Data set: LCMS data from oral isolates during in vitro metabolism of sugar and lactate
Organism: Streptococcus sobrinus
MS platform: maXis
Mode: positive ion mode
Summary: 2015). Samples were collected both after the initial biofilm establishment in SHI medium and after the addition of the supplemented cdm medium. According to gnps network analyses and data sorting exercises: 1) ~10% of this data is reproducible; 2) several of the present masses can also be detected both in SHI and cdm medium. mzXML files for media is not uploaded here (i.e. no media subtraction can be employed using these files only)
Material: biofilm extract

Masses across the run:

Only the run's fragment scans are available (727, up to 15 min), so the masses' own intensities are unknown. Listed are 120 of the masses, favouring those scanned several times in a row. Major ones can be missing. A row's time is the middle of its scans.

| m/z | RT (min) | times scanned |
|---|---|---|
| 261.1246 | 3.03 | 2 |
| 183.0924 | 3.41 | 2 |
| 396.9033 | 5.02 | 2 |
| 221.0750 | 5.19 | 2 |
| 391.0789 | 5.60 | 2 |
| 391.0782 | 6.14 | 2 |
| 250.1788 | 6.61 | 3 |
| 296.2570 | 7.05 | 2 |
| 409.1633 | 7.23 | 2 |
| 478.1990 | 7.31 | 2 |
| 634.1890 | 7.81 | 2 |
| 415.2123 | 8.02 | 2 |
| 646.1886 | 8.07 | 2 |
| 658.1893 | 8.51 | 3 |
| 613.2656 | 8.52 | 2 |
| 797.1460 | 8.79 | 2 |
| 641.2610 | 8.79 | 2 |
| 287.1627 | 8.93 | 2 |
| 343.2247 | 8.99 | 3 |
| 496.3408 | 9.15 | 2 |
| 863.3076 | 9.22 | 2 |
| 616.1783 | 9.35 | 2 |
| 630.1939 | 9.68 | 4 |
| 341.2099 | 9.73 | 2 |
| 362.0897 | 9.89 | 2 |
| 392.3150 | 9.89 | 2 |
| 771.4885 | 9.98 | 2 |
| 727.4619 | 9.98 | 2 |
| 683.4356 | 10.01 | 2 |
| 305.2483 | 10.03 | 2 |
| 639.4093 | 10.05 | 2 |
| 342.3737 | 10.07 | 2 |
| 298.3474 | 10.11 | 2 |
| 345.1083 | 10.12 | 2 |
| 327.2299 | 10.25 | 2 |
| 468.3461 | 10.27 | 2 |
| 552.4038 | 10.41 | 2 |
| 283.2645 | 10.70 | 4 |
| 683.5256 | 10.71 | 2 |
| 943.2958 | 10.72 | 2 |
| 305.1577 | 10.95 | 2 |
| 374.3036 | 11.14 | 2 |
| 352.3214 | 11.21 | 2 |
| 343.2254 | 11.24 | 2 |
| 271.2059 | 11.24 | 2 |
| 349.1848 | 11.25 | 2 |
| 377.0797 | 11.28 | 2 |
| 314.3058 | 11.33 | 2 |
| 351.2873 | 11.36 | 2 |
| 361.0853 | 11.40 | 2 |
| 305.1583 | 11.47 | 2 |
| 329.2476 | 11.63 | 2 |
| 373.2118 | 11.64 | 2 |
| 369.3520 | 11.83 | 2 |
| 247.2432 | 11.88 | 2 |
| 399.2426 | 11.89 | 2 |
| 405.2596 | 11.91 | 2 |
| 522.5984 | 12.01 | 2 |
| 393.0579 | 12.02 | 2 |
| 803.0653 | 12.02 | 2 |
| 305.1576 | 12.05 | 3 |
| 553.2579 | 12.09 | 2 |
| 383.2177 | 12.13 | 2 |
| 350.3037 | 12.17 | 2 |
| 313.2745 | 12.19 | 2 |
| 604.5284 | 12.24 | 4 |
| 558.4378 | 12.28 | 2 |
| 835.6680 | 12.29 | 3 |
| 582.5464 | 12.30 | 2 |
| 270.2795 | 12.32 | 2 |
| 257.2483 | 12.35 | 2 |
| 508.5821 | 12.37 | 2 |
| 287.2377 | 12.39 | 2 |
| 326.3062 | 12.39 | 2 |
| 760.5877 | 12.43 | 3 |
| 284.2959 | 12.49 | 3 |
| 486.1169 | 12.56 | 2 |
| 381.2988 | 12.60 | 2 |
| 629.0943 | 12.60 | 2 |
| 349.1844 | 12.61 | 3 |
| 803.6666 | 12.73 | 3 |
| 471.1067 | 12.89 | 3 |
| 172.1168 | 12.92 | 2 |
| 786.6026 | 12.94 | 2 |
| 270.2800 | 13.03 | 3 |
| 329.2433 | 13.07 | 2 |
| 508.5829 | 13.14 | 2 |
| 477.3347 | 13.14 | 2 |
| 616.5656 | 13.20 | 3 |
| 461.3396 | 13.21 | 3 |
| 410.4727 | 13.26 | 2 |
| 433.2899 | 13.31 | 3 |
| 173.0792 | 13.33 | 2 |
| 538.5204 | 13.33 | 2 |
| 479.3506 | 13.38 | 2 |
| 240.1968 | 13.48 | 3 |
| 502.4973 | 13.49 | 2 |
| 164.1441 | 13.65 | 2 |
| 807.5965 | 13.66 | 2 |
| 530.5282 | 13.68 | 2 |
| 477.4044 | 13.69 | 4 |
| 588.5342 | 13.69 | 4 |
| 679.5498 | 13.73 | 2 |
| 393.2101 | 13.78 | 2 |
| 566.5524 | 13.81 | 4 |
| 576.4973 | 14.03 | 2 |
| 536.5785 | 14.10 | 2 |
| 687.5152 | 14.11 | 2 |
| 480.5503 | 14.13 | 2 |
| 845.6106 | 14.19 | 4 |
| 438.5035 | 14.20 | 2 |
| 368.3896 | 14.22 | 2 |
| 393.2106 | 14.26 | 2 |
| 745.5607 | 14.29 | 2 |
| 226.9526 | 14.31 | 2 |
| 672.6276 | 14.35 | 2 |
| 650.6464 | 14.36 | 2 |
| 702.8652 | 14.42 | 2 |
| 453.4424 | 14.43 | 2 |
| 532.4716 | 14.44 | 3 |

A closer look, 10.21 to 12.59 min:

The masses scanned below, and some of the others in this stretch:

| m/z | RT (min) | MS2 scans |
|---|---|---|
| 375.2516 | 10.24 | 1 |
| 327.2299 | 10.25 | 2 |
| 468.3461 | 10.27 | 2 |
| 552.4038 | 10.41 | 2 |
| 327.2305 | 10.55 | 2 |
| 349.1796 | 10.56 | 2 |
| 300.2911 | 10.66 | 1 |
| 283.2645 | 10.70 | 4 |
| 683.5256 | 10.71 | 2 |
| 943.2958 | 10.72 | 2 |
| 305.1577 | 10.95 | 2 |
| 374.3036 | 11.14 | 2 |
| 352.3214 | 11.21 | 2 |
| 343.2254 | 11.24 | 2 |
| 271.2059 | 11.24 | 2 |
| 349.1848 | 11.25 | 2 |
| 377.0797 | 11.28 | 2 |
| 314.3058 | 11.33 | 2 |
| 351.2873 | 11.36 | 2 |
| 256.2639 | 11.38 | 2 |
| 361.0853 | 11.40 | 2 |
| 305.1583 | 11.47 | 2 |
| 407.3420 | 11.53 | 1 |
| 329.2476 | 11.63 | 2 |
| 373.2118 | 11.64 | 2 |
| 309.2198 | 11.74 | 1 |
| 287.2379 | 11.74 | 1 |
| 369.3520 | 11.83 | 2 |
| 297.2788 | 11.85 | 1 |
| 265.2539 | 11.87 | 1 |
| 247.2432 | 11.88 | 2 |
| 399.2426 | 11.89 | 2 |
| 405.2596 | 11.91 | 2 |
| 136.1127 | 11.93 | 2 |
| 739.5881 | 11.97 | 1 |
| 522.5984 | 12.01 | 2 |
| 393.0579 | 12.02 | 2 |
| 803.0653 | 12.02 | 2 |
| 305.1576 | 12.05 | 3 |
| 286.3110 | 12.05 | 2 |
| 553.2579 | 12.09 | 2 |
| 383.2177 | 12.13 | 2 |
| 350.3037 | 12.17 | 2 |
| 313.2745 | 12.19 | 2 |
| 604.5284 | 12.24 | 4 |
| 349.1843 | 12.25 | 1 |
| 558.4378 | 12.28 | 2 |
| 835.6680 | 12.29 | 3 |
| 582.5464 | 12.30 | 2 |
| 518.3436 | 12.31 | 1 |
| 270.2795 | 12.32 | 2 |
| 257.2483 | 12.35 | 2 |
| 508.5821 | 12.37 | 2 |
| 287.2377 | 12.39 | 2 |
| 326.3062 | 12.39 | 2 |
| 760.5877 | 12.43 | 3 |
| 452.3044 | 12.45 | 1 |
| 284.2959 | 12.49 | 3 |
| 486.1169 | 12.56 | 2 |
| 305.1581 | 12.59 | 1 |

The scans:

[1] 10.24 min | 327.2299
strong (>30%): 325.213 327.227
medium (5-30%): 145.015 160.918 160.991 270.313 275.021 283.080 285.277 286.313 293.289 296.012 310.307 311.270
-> Best ion formula, uncertain: C20H32NaO2+. Another ion of the same compound would help confirm this. Much of the strong signal is not assigned to this ion.

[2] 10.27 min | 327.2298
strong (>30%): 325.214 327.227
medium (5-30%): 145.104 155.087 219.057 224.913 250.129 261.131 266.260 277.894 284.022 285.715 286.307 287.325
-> Best ion formula, uncertain: C20H32NaO2+. Another ion of the same compound would help confirm this.

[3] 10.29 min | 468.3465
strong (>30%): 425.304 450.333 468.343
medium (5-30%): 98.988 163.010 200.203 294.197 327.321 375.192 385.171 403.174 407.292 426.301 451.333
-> Ion formula C23H51NO6P+; adduct and structure open. This scan alone may not settle the call.

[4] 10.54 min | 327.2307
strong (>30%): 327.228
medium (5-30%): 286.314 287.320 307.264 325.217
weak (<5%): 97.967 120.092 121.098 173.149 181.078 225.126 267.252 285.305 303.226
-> Ion formula C20H32NaO2+; adduct and structure open. Another ion of the same compound would help confirm this.

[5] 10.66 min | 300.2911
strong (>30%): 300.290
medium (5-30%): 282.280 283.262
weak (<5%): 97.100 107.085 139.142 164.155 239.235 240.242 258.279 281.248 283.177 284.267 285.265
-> Likely formula C18H37NO2 ([M+H]+, ion C18H38NO2+). Confidence 0.93.
Annotated peaks:
  97.100 C7H13+
  107.085 C8H11+
  239.235 C16H31O+ loss of C2H7NO
  258.279 C16H36NO+ loss of C2H2O
  282.280 C18H36NO+ loss of H2O
  283.262 C18H35O2+ loss of NH3
  300.290 C18H38NO2+ (precursor)
Structure candidates for C18H37NO2 [M+H]+, most likely first:
  Palmitoylethanolamide, CCCCCCCCCCCCCCCC(=O)NCCO (0.21)
  other (0.79)

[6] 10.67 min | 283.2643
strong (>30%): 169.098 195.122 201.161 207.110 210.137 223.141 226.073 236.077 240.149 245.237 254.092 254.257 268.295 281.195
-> Appears at about the same time as scan 5, and together they fit one molecule, C18H37NO2, as [M+H]+ there and [M+H-NH3]+ here. The ion is then C18H35O2+.

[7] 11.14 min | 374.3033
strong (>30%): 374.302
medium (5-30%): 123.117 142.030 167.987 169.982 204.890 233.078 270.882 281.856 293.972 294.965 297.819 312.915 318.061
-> Best ion formula, uncertain: C22H41NNaO2+. Another ion of the same compound would help confirm this.

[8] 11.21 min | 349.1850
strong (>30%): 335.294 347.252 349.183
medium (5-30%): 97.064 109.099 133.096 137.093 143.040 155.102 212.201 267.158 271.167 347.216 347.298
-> Unknown.

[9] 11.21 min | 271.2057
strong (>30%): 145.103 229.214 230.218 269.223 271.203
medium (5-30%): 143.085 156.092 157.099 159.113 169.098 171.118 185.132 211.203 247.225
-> Best ion formula, uncertain: C19H27O+. This scan alone may not settle the call. Much of the strong signal is not assigned to this ion.

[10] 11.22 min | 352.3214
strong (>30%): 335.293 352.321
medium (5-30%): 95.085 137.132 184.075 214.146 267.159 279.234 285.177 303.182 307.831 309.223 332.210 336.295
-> Best ion formula, uncertain: C22H42NO2+. Confidence 0.82.
Annotated peaks:
  95.085 C7H11+
  137.132 C10H17+
  279.234 C18H31O2+ loss of C4H11N
  335.293 C22H39O2+ loss of NH3
  352.321 C22H42NO2+ (precursor)

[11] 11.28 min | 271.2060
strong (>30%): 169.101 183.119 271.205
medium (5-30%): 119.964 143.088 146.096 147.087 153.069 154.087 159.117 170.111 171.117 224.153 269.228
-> Best ion formula, uncertain: C19H27O+.

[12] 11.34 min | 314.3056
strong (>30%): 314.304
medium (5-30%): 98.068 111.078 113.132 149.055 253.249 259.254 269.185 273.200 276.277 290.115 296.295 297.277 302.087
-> Best ion formula, uncertain: C19H40NO2+.

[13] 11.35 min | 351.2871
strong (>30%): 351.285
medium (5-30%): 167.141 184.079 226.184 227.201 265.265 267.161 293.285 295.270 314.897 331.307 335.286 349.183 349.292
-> Not annotated.

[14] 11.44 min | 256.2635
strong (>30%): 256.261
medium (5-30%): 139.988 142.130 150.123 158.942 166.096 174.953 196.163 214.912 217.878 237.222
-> Best ion formula, uncertain: C16H34NO+. This scan alone may not settle the call.

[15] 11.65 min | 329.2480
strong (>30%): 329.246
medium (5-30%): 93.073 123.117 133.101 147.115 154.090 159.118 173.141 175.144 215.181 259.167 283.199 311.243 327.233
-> Best ion formula, uncertain: C22H33O2+.

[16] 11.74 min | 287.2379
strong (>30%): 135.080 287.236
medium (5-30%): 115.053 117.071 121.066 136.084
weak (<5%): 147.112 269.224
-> Likely formula C20H30O ([M+H]+, ion C20H31O+). Confidence 0.82.
Annotated peaks:
  115.053 C9H7+ loss of C11H24O
  117.071 C9H9+ loss of C11H22O
  121.066 C8H9O+ loss of C12H22
  135.080 C9H11O+ loss of C11H20
  269.224 C20H29+ loss of H2O
  287.236 C20H31O+ (precursor)

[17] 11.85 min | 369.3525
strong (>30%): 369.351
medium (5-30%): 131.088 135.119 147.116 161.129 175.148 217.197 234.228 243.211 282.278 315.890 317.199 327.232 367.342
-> Ion formula C27H45+; adduct and structure open. This scan alone may not settle the call.

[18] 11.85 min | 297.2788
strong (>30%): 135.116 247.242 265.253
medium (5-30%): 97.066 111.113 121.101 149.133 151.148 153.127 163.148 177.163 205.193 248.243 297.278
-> Ion formula C19H37O2+; adduct and structure open. Confidence 1.00. Class: Fatty Acyls.
Annotated peaks:
  97.066 C6H9O+
  121.101 C9H13+
  135.116 C10H15+
  149.133 C11H17+
  151.148 C11H19+ loss of C8H18O2
  153.127 C10H17O+ loss of C9H20O
  163.148 C12H19+
  247.242 C18H31+
  265.253 C18H33O+ loss of CH4O
  297.278 C19H37O2+ (precursor)

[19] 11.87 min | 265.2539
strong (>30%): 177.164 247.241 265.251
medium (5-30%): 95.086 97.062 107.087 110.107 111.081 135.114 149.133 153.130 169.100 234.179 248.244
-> Ion formula C18H33O+; adduct and structure open. Confidence 0.99.
Annotated peaks:
  95.086 C7H11+ loss of C11H22O
  107.087 C8H11+ loss of C10H22O
  111.081 C7H11O+ loss of C11H22
  149.133 C11H17+ loss of C7H16O
  177.164 C13H21+ loss of C5H12O
  247.241 C18H31+ loss of H2O
  265.251 C18H33O+ (precursor)

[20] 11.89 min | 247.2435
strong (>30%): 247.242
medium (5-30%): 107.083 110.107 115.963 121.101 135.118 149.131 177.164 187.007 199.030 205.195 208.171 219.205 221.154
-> Best ion formula, uncertain: C18H31+.

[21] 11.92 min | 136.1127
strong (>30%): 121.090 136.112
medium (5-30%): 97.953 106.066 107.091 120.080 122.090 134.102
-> Best ion formula, uncertain: C9H14N+. This scan alone may not settle the call. Confidence 0.85.
Annotated peaks:
  106.066 C7H8N+ loss of C2H6
  120.080 C8H10N+ loss of CH4
  136.112 C9H14N+ (precursor)

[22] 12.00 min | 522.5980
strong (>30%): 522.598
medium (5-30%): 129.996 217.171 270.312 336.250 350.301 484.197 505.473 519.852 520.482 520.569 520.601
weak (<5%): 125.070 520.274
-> Best ion formula, uncertain: C36H76N+. This scan alone may not settle the call.

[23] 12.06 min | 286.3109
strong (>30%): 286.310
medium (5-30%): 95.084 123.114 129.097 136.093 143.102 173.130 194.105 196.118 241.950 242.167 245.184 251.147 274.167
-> Best ion formula, uncertain: C18H40NO+. This scan alone may not settle the call.

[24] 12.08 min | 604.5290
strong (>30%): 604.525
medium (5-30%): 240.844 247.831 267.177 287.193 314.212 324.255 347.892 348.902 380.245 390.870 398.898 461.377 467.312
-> Best ion formula, uncertain: C36H71NNaO4+. Another ion of the same compound would help confirm this.

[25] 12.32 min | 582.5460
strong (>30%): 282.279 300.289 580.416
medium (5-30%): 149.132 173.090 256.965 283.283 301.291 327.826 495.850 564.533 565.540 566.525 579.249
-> Likely the lipid Cer 36:1;O3 (C36H71NO4, [M+H]+). Confidence 0.75.
Annotated peaks:
  149.132 C11H17+
  282.279 C18H36NO+
  300.289 C18H38NO2+
  564.533 C36H70NO3+ loss of H2O

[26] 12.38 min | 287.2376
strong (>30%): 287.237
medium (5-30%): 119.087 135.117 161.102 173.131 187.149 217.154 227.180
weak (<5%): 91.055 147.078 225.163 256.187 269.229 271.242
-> Ion formula C20H31O+; adduct and structure open. Confidence 0.98.
Annotated peaks:
  91.055 C7H7+ loss of C13H24O
  119.087 C9H11+ loss of C11H20O
  135.117 C10H15+ loss of C10H16O
  173.131 C13H17+ loss of C7H14O
  187.149 C14H19+ loss of C6H12O
  225.163 C17H21+
  227.180 C17H23+ loss of C3H8O
  269.229 C20H29+ loss of H2O
  287.237 C20H31O+ (precursor)
Structure candidates for C20H30O [M+H]+, most likely first:
  Kaurenal, C=C1CC23CCC4C(C)(C=O)CCCC4(C)C2CCC1C3 (0.08)
  CC(C=CC1=CC(C)CCC1(C)C)=CC=CC(C)=CCO (0.04)
  CC=C(C)C=CC=C(C)C=CC1=C(C)CC(O)CC1(C)C (0.04)
  isopimaral, C=CC1(C)CCC2C(=CCC3C(C)(C=O)CCCC23C)C1 (0.03)
  other (0.81)

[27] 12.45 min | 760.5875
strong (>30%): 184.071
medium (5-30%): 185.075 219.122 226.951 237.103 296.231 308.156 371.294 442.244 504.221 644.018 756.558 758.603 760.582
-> Level 3: PC 34:1 | C42H82NO8P | [M+H]+.
Annotated peaks:
  184.071 C5H15NO4P+
  219.122 C10H19O5+
  296.231 C14H35NO3P+
  371.294 C25H39O2+
  760.582 C42H83NO8P+ (precursor)

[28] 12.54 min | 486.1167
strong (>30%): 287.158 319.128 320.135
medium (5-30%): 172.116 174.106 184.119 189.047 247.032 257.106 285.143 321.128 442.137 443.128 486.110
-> No annotation.

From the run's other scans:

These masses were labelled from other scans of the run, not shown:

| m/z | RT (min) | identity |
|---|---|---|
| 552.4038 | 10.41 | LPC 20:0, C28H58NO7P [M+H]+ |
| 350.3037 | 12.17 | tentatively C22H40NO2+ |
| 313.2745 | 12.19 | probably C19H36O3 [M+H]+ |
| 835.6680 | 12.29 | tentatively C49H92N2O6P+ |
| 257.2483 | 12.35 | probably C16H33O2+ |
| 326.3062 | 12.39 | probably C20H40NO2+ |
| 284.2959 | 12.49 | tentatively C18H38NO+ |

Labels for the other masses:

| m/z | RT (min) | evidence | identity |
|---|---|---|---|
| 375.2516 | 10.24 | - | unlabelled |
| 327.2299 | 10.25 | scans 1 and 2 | tentatively C20H32NaO2+ (the spectrum may be mixed) |
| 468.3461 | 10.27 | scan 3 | probably C23H51NO6P+ |
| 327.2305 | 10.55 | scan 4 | probably C20H32NaO2+ |
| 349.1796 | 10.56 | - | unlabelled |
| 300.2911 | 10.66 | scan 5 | probably C18H37NO2 [M+H]+ |
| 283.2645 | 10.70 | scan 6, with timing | probably [M+H-NH3]+ of the molecule that gives 300.2911 (C18H37NO2) |
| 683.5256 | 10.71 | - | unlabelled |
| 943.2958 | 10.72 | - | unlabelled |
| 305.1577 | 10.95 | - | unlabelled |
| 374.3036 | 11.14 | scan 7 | tentatively C22H41NNaO2+ |
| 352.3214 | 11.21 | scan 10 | tentatively C22H42NO2+ |
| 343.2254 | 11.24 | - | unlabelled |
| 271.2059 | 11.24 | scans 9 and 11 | tentatively C19H27O+ (the spectrum may be mixed) |
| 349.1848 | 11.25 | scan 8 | unlabelled |
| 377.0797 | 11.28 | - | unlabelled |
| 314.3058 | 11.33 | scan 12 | tentatively C19H40NO2+ |
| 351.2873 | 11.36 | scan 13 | unlabelled |
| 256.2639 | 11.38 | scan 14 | tentatively C16H34NO+ |
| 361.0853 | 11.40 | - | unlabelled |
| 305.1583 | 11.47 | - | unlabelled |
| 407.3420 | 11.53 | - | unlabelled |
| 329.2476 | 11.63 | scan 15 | tentatively C22H33O2+ |
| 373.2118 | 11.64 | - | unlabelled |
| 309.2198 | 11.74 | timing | probably [M+Na]+ of the molecule that gives 287.2379 (C20H30O) |
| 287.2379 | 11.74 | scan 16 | probably C20H30O [M+H]+ |
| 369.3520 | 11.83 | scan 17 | probably C27H45+ |
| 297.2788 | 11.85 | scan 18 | C19H37O2+ |
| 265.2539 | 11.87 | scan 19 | C18H33O+ |
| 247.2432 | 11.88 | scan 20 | tentatively C18H31+ |
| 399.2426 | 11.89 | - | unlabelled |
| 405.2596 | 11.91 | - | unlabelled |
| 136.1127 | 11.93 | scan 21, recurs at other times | tentatively C9H14N+ (perhaps background, or a peak's tail) |
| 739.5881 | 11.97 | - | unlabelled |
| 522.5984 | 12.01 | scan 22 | tentatively C36H76N+ |
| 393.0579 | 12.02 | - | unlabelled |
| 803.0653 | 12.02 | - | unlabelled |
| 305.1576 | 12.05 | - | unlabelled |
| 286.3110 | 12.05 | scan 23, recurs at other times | tentatively C18H40NO+ (perhaps background, or a peak's tail) |
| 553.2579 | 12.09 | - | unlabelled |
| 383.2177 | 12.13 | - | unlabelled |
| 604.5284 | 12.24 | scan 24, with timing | probably [M+Na]+ of the molecule that gives 582.5464 (likely Cer 36:1;O3) |
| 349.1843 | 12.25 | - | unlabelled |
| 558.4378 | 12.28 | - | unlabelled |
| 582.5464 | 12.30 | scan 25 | likely Cer 36:1;O3, C36H71NO4 [M+H]+ |
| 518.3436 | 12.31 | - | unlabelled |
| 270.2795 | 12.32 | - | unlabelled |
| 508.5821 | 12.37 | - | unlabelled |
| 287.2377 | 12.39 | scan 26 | C20H31O+ |
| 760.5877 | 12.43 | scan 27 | PC 34:1, C42H82NO8P [M+H]+ |
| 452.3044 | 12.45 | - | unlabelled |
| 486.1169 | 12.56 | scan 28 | unlabelled |
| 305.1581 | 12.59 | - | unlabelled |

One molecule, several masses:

- At 10.66 min, 2 masses probably come from one molecule, C18H37NO2: 300.2911 [M+H]+ and 283.2645 [M+H-NH3]+.
- At 11.74 min, 2 masses probably come from one molecule, C20H30O: 287.2379 [M+H]+ and 309.2198 [M+Na]+.
- At 12.30 min, 2 masses probably come from one molecule, likely Cer 36:1;O3 (C36H71NO4): 582.5464 [M+H]+ and 604.5284 [M+Na]+.